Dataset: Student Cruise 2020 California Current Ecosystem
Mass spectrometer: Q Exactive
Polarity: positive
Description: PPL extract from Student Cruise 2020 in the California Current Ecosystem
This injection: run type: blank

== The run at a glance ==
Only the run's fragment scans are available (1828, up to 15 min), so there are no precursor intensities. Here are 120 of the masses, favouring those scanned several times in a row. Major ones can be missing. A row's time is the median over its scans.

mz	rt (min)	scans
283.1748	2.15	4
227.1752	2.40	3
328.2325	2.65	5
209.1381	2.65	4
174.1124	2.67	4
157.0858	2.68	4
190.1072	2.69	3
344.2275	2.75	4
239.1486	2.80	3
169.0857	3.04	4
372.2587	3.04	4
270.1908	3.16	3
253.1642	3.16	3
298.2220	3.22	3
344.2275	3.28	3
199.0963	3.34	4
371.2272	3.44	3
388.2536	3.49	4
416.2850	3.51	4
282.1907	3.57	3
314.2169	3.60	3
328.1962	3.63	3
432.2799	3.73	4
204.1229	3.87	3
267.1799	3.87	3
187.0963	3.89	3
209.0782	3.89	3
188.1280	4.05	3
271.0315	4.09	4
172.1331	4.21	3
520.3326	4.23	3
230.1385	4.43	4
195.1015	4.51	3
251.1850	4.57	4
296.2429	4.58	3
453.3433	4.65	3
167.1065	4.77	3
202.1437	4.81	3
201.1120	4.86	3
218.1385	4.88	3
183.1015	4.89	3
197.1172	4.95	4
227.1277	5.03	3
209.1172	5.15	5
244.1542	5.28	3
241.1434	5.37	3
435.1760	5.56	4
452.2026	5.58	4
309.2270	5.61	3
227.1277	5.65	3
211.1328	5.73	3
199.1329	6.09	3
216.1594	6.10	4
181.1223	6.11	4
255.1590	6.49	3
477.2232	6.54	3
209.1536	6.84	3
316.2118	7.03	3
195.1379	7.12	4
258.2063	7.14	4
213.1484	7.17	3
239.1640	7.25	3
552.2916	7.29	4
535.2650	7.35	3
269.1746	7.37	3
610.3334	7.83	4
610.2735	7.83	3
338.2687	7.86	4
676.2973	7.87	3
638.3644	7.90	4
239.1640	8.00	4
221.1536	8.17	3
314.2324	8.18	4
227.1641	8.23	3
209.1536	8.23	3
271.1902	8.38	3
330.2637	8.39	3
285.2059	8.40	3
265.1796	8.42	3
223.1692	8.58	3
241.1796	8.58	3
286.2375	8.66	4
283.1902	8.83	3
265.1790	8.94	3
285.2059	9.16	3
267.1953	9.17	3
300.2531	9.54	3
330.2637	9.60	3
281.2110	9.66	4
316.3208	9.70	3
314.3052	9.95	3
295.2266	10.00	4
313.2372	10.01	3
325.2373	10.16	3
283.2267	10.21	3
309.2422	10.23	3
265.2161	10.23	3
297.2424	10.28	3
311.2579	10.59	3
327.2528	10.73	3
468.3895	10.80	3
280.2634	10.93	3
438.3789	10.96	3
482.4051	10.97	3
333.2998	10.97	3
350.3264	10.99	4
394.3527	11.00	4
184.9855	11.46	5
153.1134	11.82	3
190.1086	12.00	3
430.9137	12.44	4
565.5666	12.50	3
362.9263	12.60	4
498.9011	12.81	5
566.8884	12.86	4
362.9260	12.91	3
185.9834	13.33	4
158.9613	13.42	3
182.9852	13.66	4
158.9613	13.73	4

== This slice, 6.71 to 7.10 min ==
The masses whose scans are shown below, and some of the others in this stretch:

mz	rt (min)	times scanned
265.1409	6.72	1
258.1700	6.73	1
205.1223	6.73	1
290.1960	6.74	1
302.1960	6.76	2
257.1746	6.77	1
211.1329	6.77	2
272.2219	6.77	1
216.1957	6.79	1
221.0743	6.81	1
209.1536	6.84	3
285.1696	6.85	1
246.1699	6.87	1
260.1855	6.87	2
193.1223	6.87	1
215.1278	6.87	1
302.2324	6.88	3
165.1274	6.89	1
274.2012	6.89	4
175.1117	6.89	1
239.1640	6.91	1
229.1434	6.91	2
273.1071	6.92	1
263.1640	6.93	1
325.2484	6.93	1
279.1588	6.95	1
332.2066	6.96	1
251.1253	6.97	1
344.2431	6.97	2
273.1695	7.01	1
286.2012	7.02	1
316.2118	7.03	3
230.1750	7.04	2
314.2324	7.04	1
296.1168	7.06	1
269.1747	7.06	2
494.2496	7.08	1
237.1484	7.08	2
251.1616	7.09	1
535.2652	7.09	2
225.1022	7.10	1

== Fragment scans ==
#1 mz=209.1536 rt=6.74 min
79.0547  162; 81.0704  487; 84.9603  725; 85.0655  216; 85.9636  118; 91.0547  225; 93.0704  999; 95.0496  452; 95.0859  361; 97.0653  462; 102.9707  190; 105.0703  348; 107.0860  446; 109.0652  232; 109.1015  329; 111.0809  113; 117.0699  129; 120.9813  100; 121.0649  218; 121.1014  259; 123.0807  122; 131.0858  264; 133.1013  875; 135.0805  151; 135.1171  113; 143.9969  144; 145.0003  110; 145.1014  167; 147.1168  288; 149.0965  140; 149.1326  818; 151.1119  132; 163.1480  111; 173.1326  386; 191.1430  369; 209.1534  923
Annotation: The ion is C13H21O2+.
Assigned peaks:
79.0547 C6H7+
81.0704 C6H9+
85.0655 C5H9O+
91.0547 C7H7+
93.0704 C7H9+
95.0496 C6H7O+
95.0859 C7H11+
97.0653 C6H9O+
105.0703 C8H9+
107.0860 C8H11+
109.0652 C7H9O+
109.1015 C8H13+
111.0809 C7H11O+ loss of C6H10O
121.0649 C8H9O+ loss of C5H12O
123.0807 C8H11O+ loss of C5H10O
131.0858 C10H11+
133.1013 C10H13+ loss of C3H8O2
135.0805 C9H11O+ loss of C4H10O
135.1171 C10H15+ loss of C3H6O2
145.1014 C11H13+
147.1168 C11H15+ loss of C2H6O2
149.0965 C10H13O+ loss of C3H8O
149.1326 C11H17+ loss of C2H4O2
151.1119 C10H15O+ loss of C3H6O
163.1480 C12H19+ loss of CH2O2
173.1326 C13H17+ loss of 2 H2O
191.1430 C13H19O+ loss of H2O
209.1534 C13H21O2+ (precursor)

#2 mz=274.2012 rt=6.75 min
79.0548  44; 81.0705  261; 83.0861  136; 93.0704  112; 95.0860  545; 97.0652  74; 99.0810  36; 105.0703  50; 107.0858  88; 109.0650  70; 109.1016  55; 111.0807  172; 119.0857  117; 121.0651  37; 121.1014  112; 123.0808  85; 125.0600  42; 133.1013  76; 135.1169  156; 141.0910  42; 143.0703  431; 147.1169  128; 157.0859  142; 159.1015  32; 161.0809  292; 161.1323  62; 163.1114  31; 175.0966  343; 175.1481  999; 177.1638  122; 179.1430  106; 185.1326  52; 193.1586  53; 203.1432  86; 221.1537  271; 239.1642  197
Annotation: The ion is C14H28NO4+.
Assigned peaks:
79.0548 C6H7+
81.0705 C6H9+
83.0861 C6H11+
93.0704 C7H9+
95.0860 C7H11+
97.0652 C6H9O+
105.0703 C8H9+
107.0858 C8H11+
109.0650 C7H9O+
109.1016 C8H13+
111.0807 C7H11O+
119.0857 C9H11+
123.0808 C8H11O+
125.0600 C7H9O2+
133.1013 C10H13+
135.1169 C10H15+
141.0910 C8H13O2+
143.0703 C7H11O3+
147.1169 C11H15+
157.0859 C8H13O3+
161.0809 C7H13O4+
161.1323 C12H17+
175.0966 C8H15O4+ loss of C6H13N
175.1481 C13H19+
177.1638 C13H21+
179.1430 C12H19O+
185.1326 C14H17+
193.1586 C13H21O+
203.1432 C14H19O+
221.1537 C14H21O2+ loss of 2 H2O + NH3
239.1642 C14H23O3+ loss of H2O + NH3

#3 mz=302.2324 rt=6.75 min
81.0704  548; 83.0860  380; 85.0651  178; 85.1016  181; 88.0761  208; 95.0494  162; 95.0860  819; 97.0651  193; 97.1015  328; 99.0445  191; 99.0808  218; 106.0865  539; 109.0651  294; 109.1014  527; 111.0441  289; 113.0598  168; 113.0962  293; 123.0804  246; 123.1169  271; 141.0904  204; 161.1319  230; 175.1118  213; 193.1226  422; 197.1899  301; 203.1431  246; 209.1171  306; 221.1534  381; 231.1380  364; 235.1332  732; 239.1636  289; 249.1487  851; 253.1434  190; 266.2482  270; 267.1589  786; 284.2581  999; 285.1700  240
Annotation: Ion formula probably C16H32NO4+.
Assigned peaks:
81.0704 C6H9+
83.0860 C6H11+
85.0651 C5H9O+
85.1016 C6H13+
88.0761 C4H10NO+
95.0494 C6H7O+
95.0860 C7H11+
97.0651 C6H9O+
97.1015 C7H13+
99.0445 C5H7O2+
99.0808 C6H11O+
106.0865 C4H12NO2+
109.0651 C7H9O+
109.1014 C8H13+
111.0441 C6H7O2+
113.0598 C6H9O2+
113.0962 C7H13O+
123.0804 C8H11O+
123.1169 C9H15+
141.0904 C8H13O2+
161.1319 C12H17+
197.1899 C13H25O+
203.1431 C14H19O+
221.1534 C14H21O2+

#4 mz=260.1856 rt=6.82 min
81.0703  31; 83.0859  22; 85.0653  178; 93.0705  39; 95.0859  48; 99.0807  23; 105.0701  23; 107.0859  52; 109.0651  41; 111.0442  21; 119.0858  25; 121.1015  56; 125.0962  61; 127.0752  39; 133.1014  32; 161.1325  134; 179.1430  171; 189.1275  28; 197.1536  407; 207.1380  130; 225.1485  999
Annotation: The ion is C13H26NO4+.
Assigned peaks:
85.0653 C5H9O+
95.0859 C7H11+
107.0859 C8H11+
109.0651 C7H9O+
125.0962 C8H13O+
161.1325 C12H17+
179.1430 C12H19O+
197.1536 C12H21O2+ loss of CH5NO2
207.1380 C13H19O2+ loss of 2 H2O + NH3
225.1485 C13H21O3+ loss of H2O + NH3

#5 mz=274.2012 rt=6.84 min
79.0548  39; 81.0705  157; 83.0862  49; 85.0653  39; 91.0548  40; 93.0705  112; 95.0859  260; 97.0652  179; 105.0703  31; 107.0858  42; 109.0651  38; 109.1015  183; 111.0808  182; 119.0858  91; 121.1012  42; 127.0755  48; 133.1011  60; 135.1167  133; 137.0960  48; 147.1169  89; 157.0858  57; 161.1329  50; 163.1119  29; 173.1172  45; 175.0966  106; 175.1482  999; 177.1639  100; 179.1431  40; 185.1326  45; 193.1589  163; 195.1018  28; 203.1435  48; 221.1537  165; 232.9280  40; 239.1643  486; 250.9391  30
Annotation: Ion C14H28NO4+, likely [M+NH4]+ of C14H24O4; structure open.
Assigned peaks:
81.0705 C6H9+
83.0862 C6H11+
91.0548 C7H7+
93.0705 C7H9+
95.0859 C7H11+
97.0652 C6H9O+
107.0858 C8H11+
109.1015 C8H13+
111.0808 C7H11O+
119.0858 C9H11+
127.0755 C7H11O2+
133.1011 C10H13+
135.1167 C10H15+
137.0960 C9H13O+
147.1169 C11H15+
157.0858 C8H13O3+
161.1329 C12H17+
173.1172 C9H17O3+
175.0966 C8H15O4+ loss of C6H13N
175.1482 C13H19+
177.1639 C13H21+
179.1431 C12H19O+
185.1326 C14H17+
193.1589 C13H21O+
203.1435 C14H19O+
221.1537 C14H21O2+ loss of 2 H2O + NH3
239.1643 C14H23O3+ loss of H2O + NH3

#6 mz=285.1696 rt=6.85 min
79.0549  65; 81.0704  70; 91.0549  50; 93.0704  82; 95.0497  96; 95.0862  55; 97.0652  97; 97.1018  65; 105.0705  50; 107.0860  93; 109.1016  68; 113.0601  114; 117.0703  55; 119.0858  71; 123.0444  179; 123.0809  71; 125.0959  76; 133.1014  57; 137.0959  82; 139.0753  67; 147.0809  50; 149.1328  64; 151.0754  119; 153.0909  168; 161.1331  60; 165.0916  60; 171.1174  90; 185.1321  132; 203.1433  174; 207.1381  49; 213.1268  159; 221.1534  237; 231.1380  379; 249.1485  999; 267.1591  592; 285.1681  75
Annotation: Ion C15H25O5+, likely [M+H]+ of C15H24O5; structure open.
Assigned peaks:
79.0549 C6H7+
81.0704 C6H9+
91.0549 C7H7+
93.0704 C7H9+
95.0497 C6H7O+
95.0862 C7H11+
97.0652 C6H9O+
97.1018 C7H13+
105.0705 C8H9+
107.0860 C8H11+
109.1016 C8H13+
113.0601 C6H9O2+
117.0703 C9H9+
119.0858 C9H11+
123.0444 C7H7O2+
123.0809 C8H11O+
125.0959 C8H13O+
133.1014 C10H13+
137.0959 C9H13O+
139.0753 C8H11O2+
147.0809 C10H11O+
149.1328 C11H17+
151.0754 C9H11O2+
153.0909 C9H13O2+
161.1331 C12H17+
165.0916 C10H13O2+
171.1174 C13H15+
185.1321 C14H17+
203.1433 C14H19O+
207.1381 C13H19O2+ loss of C2H6O3
221.1534 C14H21O2+ loss of CH2O2 + H2O
231.1380 C15H19O2+ loss of 3 H2O
249.1485 C15H21O3+ loss of 2 H2O
267.1591 C15H23O4+ loss of H2O
285.1681 C15H25O5+ (precursor)

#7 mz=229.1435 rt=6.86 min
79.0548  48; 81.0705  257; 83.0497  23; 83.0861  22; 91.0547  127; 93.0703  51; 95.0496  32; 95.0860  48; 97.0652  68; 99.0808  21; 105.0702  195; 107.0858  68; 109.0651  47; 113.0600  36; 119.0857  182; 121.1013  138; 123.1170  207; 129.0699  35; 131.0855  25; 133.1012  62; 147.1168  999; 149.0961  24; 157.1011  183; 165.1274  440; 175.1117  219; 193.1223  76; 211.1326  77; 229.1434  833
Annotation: Tentative: FA 12:2;O2 (C12H20O4, [M+H]+). The places of the oxygens and of any double bond are not determined.
Assigned peaks:
79.0548 C6H7+
81.0705 C6H9+
83.0497 C5H7O+
83.0861 C6H11+
91.0547 C7H7+
93.0703 C7H9+
95.0496 C6H7O+
95.0860 C7H11+
97.0652 C6H9O+
99.0808 C6H11O+
105.0702 C8H9+
107.0858 C8H11+
109.0651 C7H9O+
113.0600 C6H9O2+
119.0857 C9H11+
123.1170 C9H15+
129.0699 C10H9+
133.1012 C10H13+
147.1168 C11H15+
157.1011 C12H13+
165.1274 C11H17O+ loss of CH2O2 + H2O
175.1117 C12H15O+ loss of 3 H2O
193.1223 C12H17O2+ loss of 2 H2O
229.1434 C12H21O4+ (precursor)

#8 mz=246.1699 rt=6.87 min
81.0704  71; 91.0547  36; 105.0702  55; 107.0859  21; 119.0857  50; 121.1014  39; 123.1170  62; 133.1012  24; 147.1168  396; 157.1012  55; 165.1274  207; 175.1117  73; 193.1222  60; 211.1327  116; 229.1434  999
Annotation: The ion is C12H24NO4+.
Assigned peaks:
81.0704 C6H9+
105.0702 C8H9+
119.0857 C9H11+
123.1170 C9H15+
147.1168 C11H15+
157.1012 C12H13+
165.1274 C11H17O+
175.1117 C12H15O+
193.1222 C12H17O2+ loss of 2 H2O + NH3
211.1327 C12H19O3+ loss of H2O + NH3
229.1434 C12H21O4+ loss of NH3

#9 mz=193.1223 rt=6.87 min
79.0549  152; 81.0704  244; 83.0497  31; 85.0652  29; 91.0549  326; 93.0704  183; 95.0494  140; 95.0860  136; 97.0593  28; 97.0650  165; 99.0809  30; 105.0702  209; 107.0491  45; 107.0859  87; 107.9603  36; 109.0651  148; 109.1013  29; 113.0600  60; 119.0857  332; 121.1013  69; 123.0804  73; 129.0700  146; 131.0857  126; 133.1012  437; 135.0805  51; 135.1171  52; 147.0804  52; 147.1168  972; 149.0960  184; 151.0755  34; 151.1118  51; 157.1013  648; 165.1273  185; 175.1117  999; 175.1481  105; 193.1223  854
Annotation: Elutes with scan 7, and together they fit one molecule, C12H20O4, as [M+H]+ there and [M+H-2H2O]+ here. The ion is then C12H17O2+.
Assigned peaks:
79.0549 C6H7+
81.0704 C6H9+
91.0549 C7H7+
93.0704 C7H9+
95.0494 C6H7O+ loss of C6H10O
95.0860 C7H11+ loss of C5H6O2
97.0650 C6H9O+ loss of C6H8O
105.0702 C8H9+ loss of C4H8O2
107.0491 C7H7O+ loss of C5H10O
107.0859 C8H11+ loss of C4H6O2
109.0651 C7H9O+ loss of C5H8O
113.0600 C6H9O2+ loss of C6H8
119.0857 C9H11+ loss of C3H6O2
123.0804 C8H11O+ loss of C4H6O
129.0700 C10H9+
131.0857 C10H11+ loss of C2H6O2
133.1012 C10H13+ loss of C2H4O2
135.0805 C9H11O+ loss of C3H6O
135.1171 C10H15+ loss of C2H2O2
147.0804 C10H11O+ loss of C2H6O
147.1168 C11H15+ loss of CH2O2
149.0960 C10H13O+ loss of C2H4O
151.1118 C10H15O+ loss of C2H2O
157.1013 C12H13+ loss of 2 H2O
165.1273 C11H17O+ loss of CO
175.1117 C12H15O+ loss of H2O
193.1223 C12H17O2+ (precursor)

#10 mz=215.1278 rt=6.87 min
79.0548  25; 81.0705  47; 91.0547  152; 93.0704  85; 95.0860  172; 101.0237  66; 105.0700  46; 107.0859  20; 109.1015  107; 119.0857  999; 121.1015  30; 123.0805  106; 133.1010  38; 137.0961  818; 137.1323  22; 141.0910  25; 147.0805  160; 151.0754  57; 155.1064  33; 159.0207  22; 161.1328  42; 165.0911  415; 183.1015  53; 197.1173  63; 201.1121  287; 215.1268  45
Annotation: Ion C11H19O4+, likely [M+H]+ of C11H18O4; structure open.
Assigned peaks:
81.0705 C6H9+
91.0547 C7H7+
93.0704 C7H9+
95.0860 C7H11+
101.0237 C4H5O3+
105.0700 C8H9+
109.1015 C8H13+
119.0857 C9H11+
123.0805 C8H11O+ loss of C3H8O3
137.0961 C9H13O+ loss of C2H6O3
147.0805 C10H11O+
151.0754 C9H11O2+
165.0911 C10H13O2+
183.1015 C10H15O3+ loss of CH4O
197.1173 C11H17O3+ loss of H2O
201.1121 C10H17O4+ loss of CH2
215.1268 C11H19O4+ (precursor)
Structure candidates for C11H18O4 [M+H]+, most likely first:
3-cyclohexyl-4-methoxy-4-oxobutanoic acid, COC(=O)C(CC(=O)O)C1CCCCC1 (8%)
2-(cyclohexylmethyl)-3-methoxy-3-oxopropanoic acid, COC(=O)C(CC1CCCCC1)C(=O)O (4%)
something else (88%)

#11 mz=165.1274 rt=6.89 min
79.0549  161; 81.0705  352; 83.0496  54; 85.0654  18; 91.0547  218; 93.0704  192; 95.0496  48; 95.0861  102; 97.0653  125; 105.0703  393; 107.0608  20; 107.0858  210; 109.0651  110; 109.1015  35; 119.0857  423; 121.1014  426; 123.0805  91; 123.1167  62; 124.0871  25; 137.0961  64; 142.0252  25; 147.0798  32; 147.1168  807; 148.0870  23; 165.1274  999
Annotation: The ion is C11H17O+. May be an in-source fragment.
Assigned peaks:
79.0549 C6H7+ loss of C5H10O
81.0705 C6H9+ loss of C5H8O
83.0496 C5H7O+ loss of C6H10
91.0547 C7H7+ loss of C4H10O
93.0704 C7H9+ loss of C4H8O
95.0496 C6H7O+ loss of C5H10
95.0861 C7H11+ loss of C4H6O
97.0653 C6H9O+ loss of C5H8
105.0703 C8H9+ loss of C3H8O
107.0858 C8H11+ loss of C3H6O
109.0651 C7H9O+ loss of C4H8
109.1015 C8H13+ loss of C3H4O
119.0857 C9H11+ loss of C2H6O
123.0805 C8H11O+ loss of C3H6
123.1167 C9H15+ loss of C2H2O
137.0961 C9H13O+ loss of C2H4
147.1168 C11H15+ loss of H2O
165.1274 C11H17O+ (precursor)

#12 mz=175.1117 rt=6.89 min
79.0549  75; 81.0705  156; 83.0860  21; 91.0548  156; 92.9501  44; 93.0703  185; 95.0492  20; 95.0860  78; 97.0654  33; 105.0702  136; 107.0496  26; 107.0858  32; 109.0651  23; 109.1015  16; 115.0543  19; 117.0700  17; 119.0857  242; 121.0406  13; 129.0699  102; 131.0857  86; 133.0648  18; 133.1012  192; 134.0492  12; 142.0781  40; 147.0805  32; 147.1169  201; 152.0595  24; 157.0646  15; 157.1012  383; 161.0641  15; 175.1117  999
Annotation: The ion is C12H15O+. May be an in-source fragment.
Assigned peaks:
79.0549 C6H7+ loss of C6H8O
81.0705 C6H9+ loss of C6H6O
83.0860 C6H11+ loss of C6H4O
91.0548 C7H7+ loss of C5H8O
93.0703 C7H9+ loss of C5H6O
95.0492 C6H7O+ loss of C6H8
95.0860 C7H11+ loss of C5H4O
97.0654 C6H9O+ loss of C6H6
105.0702 C8H9+ loss of C4H6O
107.0496 C7H7O+ loss of C5H8
107.0858 C8H11+ loss of C4H4O
109.0651 C7H9O+ loss of C5H6
109.1015 C8H13+ loss of C4H2O
115.0543 C9H7+ loss of C3H8O
117.0700 C9H9+ loss of C3H6O
119.0857 C9H11+ loss of C3H4O
129.0699 C10H9+ loss of C2H6O
131.0857 C10H11+ loss of C2H4O
133.0648 C9H9O+ loss of C3H6
133.1012 C10H13+ loss of C2H2O
142.0781 C11H10+•
147.0805 C10H11O+ loss of C2H4
147.1169 C11H15+ loss of CO
157.1012 C12H13+ loss of H2O
175.1117 C12H15O+ (precursor)

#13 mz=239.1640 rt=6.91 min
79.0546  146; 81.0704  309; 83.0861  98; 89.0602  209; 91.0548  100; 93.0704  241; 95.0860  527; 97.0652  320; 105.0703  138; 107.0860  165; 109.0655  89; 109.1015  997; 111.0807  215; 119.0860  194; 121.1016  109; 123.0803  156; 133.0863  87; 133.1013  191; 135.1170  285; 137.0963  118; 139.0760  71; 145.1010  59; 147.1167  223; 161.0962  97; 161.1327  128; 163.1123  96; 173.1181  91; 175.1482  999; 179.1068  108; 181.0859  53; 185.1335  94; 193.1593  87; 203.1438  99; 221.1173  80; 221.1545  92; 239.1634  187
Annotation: Level 3: related to the [M+H-H2O]+ ion of Brassylic acid, O=C(O)CCCCCCCCCCCC(=O)O, with +C (+12.0000 Da). That gives C14H23O3+. The formula is firmer than the structure.
Assigned peaks:
79.0546 C6H7+
81.0704 C6H9+
83.0861 C6H11+
91.0548 C7H7+
93.0704 C7H9+
95.0860 C7H11+
97.0652 C6H9O+
105.0703 C8H9+
107.0860 C8H11+
109.0655 C7H9O+
109.1015 C8H13+
111.0807 C7H11O+
119.0860 C9H11+
123.0803 C8H11O+
133.1013 C10H13+
135.1170 C10H15+
137.0963 C9H13O+
145.1010 C11H13+
147.1167 C11H15+ loss of C3H8O3
161.1327 C12H17+ loss of C2H6O3
175.1482 C13H19+ loss of CH2O2 + H2O
185.1335 C14H17+ loss of 3 H2O
193.1593 C13H21O+ loss of CH2O2
203.1438 C14H19O+ loss of 2 H2O
221.1545 C14H21O2+ loss of H2O
239.1634 C14H23O3+ (precursor)

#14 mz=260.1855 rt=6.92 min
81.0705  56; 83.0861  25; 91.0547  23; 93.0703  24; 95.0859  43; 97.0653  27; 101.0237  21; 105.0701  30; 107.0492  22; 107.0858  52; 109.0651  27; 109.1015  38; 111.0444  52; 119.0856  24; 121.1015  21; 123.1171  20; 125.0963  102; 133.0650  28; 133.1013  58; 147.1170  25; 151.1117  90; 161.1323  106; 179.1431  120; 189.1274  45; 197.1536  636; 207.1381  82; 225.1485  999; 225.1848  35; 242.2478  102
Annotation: Ion C13H26NO4+, likely [M+NH4]+ of C13H22O4; structure open.
Assigned peaks:
81.0705 C6H9+
95.0859 C7H11+
107.0858 C8H11+
111.0444 C6H7O2+
125.0963 C8H13O+
133.1013 C10H13+
151.1117 C10H15O+
161.1323 C12H17+
179.1431 C12H19O+
189.1274 C13H17O+
197.1536 C12H21O2+ loss of CH5NO2
207.1381 C13H19O2+ loss of 2 H2O + NH3
225.1485 C13H21O3+ loss of H2O + NH3

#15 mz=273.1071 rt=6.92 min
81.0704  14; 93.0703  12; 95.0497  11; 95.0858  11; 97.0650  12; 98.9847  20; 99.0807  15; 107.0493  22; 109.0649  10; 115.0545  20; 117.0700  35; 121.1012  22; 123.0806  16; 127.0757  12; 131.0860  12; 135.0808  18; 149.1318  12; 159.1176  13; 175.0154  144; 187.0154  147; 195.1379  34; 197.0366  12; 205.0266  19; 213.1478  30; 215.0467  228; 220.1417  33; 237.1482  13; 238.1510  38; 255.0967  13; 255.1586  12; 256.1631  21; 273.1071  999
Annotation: Appears at about the same time as scan 7, and together they fit one molecule, C12H20O4, as [M+H]+ there and [M+2Na-H]+ here. Without that clue: By mass alone: 159.1176 C12H15+, 135.0808 C9H11O+, 131.0860 C10H11+, 127.0757 C7H11O2+, 117.0700 C9H9+, 115.0545 C9H7+, 107.0493 C7H7O+, 99.0807 C6H11O+, 97.0650 C6H9O+, 95.0497 C6H7O+, 93.0703 C7H9+, 81.0704 C6H9+. Formula: undetermined. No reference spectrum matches.

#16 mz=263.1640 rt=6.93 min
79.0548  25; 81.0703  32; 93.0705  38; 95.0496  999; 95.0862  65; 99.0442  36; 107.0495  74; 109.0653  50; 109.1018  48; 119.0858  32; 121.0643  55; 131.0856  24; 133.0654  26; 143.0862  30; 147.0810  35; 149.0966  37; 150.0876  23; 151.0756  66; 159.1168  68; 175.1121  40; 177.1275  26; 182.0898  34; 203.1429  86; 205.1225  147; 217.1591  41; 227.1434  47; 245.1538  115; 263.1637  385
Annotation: The ion is C16H23O3+.
Assigned peaks:
95.0496 C6H7O+
95.0862 C7H11+
107.0495 C7H7O+
109.0653 C7H9O+
109.1018 C8H13+
121.0643 C8H9O+
151.0756 C9H11O2+
159.1168 C12H15+
175.1121 C12H15O+ loss of C4H8O2
203.1429 C14H19O+ loss of C2H4O2
205.1225 C13H17O2+ loss of C3H6O
217.1591 C15H21O+ loss of CH2O2
227.1434 C16H19O+ loss of 2 H2O
245.1538 C16H21O2+ loss of H2O
263.1637 C16H23O3+ (precursor)

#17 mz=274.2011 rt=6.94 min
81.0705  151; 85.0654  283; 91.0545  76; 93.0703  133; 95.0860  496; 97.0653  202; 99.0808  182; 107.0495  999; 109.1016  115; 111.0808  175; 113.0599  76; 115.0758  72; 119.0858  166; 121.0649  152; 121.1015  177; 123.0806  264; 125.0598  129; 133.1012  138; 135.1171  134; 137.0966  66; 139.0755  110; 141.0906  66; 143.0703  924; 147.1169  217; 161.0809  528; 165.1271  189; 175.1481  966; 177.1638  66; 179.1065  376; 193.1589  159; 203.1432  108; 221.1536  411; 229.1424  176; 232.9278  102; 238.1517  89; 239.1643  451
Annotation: Ion C14H28NO4+, likely [M+NH4]+ of C14H24O4; structure open.
Assigned peaks:
81.0705 C6H9+
85.0654 C5H9O+
91.0545 C7H7+
93.0703 C7H9+
95.0860 C7H11+
97.0653 C6H9O+
99.0808 C6H11O+
107.0495 C7H7O+
109.1016 C8H13+
111.0808 C7H11O+
113.0599 C6H9O2+
115.0758 C6H11O2+
119.0858 C9H11+
121.0649 C8H9O+
123.0806 C8H11O+
125.0598 C7H9O2+
133.1012 C10H13+
135.1171 C10H15+
137.0966 C9H13O+
139.0755 C8H11O2+
141.0906 C8H13O2+
143.0703 C7H11O3+
147.1169 C11H15+
161.0809 C7H13O4+
165.1271 C11H17O+
175.1481 C13H19+
177.1638 C13H21+
179.1065 C11H15O2+
193.1589 C13H21O+
203.1432 C14H19O+
221.1536 C14H21O2+ loss of 2 H2O + NH3
239.1643 C14H23O3+ loss of H2O + NH3

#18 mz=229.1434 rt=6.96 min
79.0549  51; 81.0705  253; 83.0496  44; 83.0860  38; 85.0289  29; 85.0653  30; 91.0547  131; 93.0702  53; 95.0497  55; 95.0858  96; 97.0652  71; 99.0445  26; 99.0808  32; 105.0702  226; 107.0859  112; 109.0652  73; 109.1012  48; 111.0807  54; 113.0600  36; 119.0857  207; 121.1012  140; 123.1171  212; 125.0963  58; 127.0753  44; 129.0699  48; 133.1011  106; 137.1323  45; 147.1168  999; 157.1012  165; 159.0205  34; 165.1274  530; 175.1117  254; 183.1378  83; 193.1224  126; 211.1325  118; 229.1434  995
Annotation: [M+H]+ of C12H20O4. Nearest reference: FA 12:2;O2; the fit is partial. Only the carbons, unsaturation and extra oxygens of the chain are known.
Assigned peaks:
79.0549 C6H7+
81.0705 C6H9+
83.0496 C5H7O+
83.0860 C6H11+
85.0653 C5H9O+
91.0547 C7H7+
93.0702 C7H9+
95.0497 C6H7O+
95.0858 C7H11+
97.0652 C6H9O+
99.0808 C6H11O+
105.0702 C8H9+
107.0859 C8H11+
109.0652 C7H9O+
109.1012 C8H13+
113.0600 C6H9O2+
119.0857 C9H11+
123.1171 C9H15+
127.0753 C7H11O2+
129.0699 C10H9+
133.1011 C10H13+
137.1323 C10H17+ loss of C2H4O4
147.1168 C11H15+
157.1012 C12H13+
165.1274 C11H17O+ loss of CH2O2 + H2O
175.1117 C12H15O+ loss of 3 H2O
183.1378 C11H19O2+ loss of CH2O2
193.1224 C12H17O2+ loss of 2 H2O
229.1434 C12H21O4+ (precursor)

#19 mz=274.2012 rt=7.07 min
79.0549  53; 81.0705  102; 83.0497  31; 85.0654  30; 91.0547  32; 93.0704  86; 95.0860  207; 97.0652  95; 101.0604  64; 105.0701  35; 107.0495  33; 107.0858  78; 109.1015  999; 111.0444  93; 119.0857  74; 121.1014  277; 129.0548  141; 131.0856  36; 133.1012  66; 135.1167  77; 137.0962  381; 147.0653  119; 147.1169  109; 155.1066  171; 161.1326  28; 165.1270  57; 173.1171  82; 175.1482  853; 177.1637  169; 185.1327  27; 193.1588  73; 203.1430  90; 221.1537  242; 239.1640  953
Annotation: Ion C14H28NO4+, likely [M+NH4]+ of C14H24O4; structure open.
Assigned peaks:
79.0549 C6H7+
81.0705 C6H9+
93.0704 C7H9+
95.0860 C7H11+
97.0652 C6H9O+
101.0604 C5H9O2+
107.0858 C8H11+
109.1015 C8H13+
111.0444 C6H7O2+
119.0857 C9H11+
129.0548 C6H9O3+
133.1012 C10H13+
135.1167 C10H15+
137.0962 C9H13O+
147.0653 C6H11O4+
147.1169 C11H15+
155.1066 C9H15O2+
165.1270 C11H17O+
173.1171 C9H17O3+
175.1482 C13H19+
177.1637 C13H21+
193.1588 C13H21O+
203.1430 C14H19O+
221.1537 C14H21O2+ loss of 2 H2O + NH3
239.1640 C14H23O3+ loss of H2O + NH3

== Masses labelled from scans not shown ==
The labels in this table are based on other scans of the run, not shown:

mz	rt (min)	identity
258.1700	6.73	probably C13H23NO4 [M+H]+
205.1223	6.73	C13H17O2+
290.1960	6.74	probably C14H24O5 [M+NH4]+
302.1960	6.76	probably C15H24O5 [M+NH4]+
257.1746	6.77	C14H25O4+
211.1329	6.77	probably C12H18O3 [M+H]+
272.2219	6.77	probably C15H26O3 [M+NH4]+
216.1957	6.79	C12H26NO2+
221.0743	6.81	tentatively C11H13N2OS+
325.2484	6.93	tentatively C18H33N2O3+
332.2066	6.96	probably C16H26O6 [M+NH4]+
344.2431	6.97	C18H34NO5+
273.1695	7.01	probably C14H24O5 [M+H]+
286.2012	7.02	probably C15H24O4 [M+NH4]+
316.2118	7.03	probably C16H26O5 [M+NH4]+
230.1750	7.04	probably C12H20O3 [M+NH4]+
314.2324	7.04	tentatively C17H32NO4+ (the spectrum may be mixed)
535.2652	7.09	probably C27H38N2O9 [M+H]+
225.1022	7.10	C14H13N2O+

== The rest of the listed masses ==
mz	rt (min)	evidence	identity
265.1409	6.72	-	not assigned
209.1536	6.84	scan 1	C13H21O2+
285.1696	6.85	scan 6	probably C15H24O5 [M+H]+
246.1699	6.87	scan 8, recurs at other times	C12H24NO4+ (perhaps background, or a peak's tail)
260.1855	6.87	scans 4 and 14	probably C13H22O4 [M+NH4]+
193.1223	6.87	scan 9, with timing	probably [M+H-2H2O]+ of the molecule that gives 229.1434 (tentatively FA 12:2;O2 or an isomer)
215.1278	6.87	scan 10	probably C11H18O4 [M+H]+
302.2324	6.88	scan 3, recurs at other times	tentatively C16H32NO4+ (perhaps background, or a peak's tail)
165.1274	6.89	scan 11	C11H17O+
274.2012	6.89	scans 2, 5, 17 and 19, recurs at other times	probably C14H24O4 [M+NH4]+ (perhaps background, or a peak's tail)
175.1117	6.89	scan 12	C12H15O+
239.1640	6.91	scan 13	C14H23O3+
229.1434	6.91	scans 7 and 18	tentatively FA 12:2;O2 or an isomer, C12H20O4 [M+H]+
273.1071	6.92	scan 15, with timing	probably [M+2Na-H]+ of the molecule that gives 229.1434 (tentatively FA 12:2;O2 or an isomer)
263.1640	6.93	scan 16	C16H23O3+
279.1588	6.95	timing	probably [M+H-2H2O]+ of the molecule that gives 332.2066 (C16H26O6)
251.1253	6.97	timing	probably [M+Na]+ of the molecule that gives 229.1434 (tentatively FA 12:2;O2 or an isomer)
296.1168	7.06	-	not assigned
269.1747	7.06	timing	probably [M+H]+ of the molecule that gives 286.2012 (C15H24O4)
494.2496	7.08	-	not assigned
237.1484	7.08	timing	probably [M+H-2H2O]+ of the molecule that gives 273.1695 (C14H24O5)
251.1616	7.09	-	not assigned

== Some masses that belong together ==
- At 6.91 min, 4 masses probably come from one molecule, tentatively FA 12:2;O2 or an isomer (C12H20O4): 229.1434 [M+H]+, 251.1253 [M+Na]+, 193.1223 [M+H-2H2O]+ and 273.1071 [M+2Na-H]+.
- At 6.96 min, 2 masses probably come from one molecule, C16H26O6: 332.2066 [M+NH4]+ and 279.1588 [M+H-2H2O]+.
- At 7.01 min, 2 masses probably come from one molecule, C14H24O5: 273.1695 [M+H]+ and 237.1484 [M+H-2H2O]+.
- At 7.02 min, 2 masses probably come from one molecule, C15H24O4: 286.2012 [M+NH4]+ and 269.1747 [M+H]+.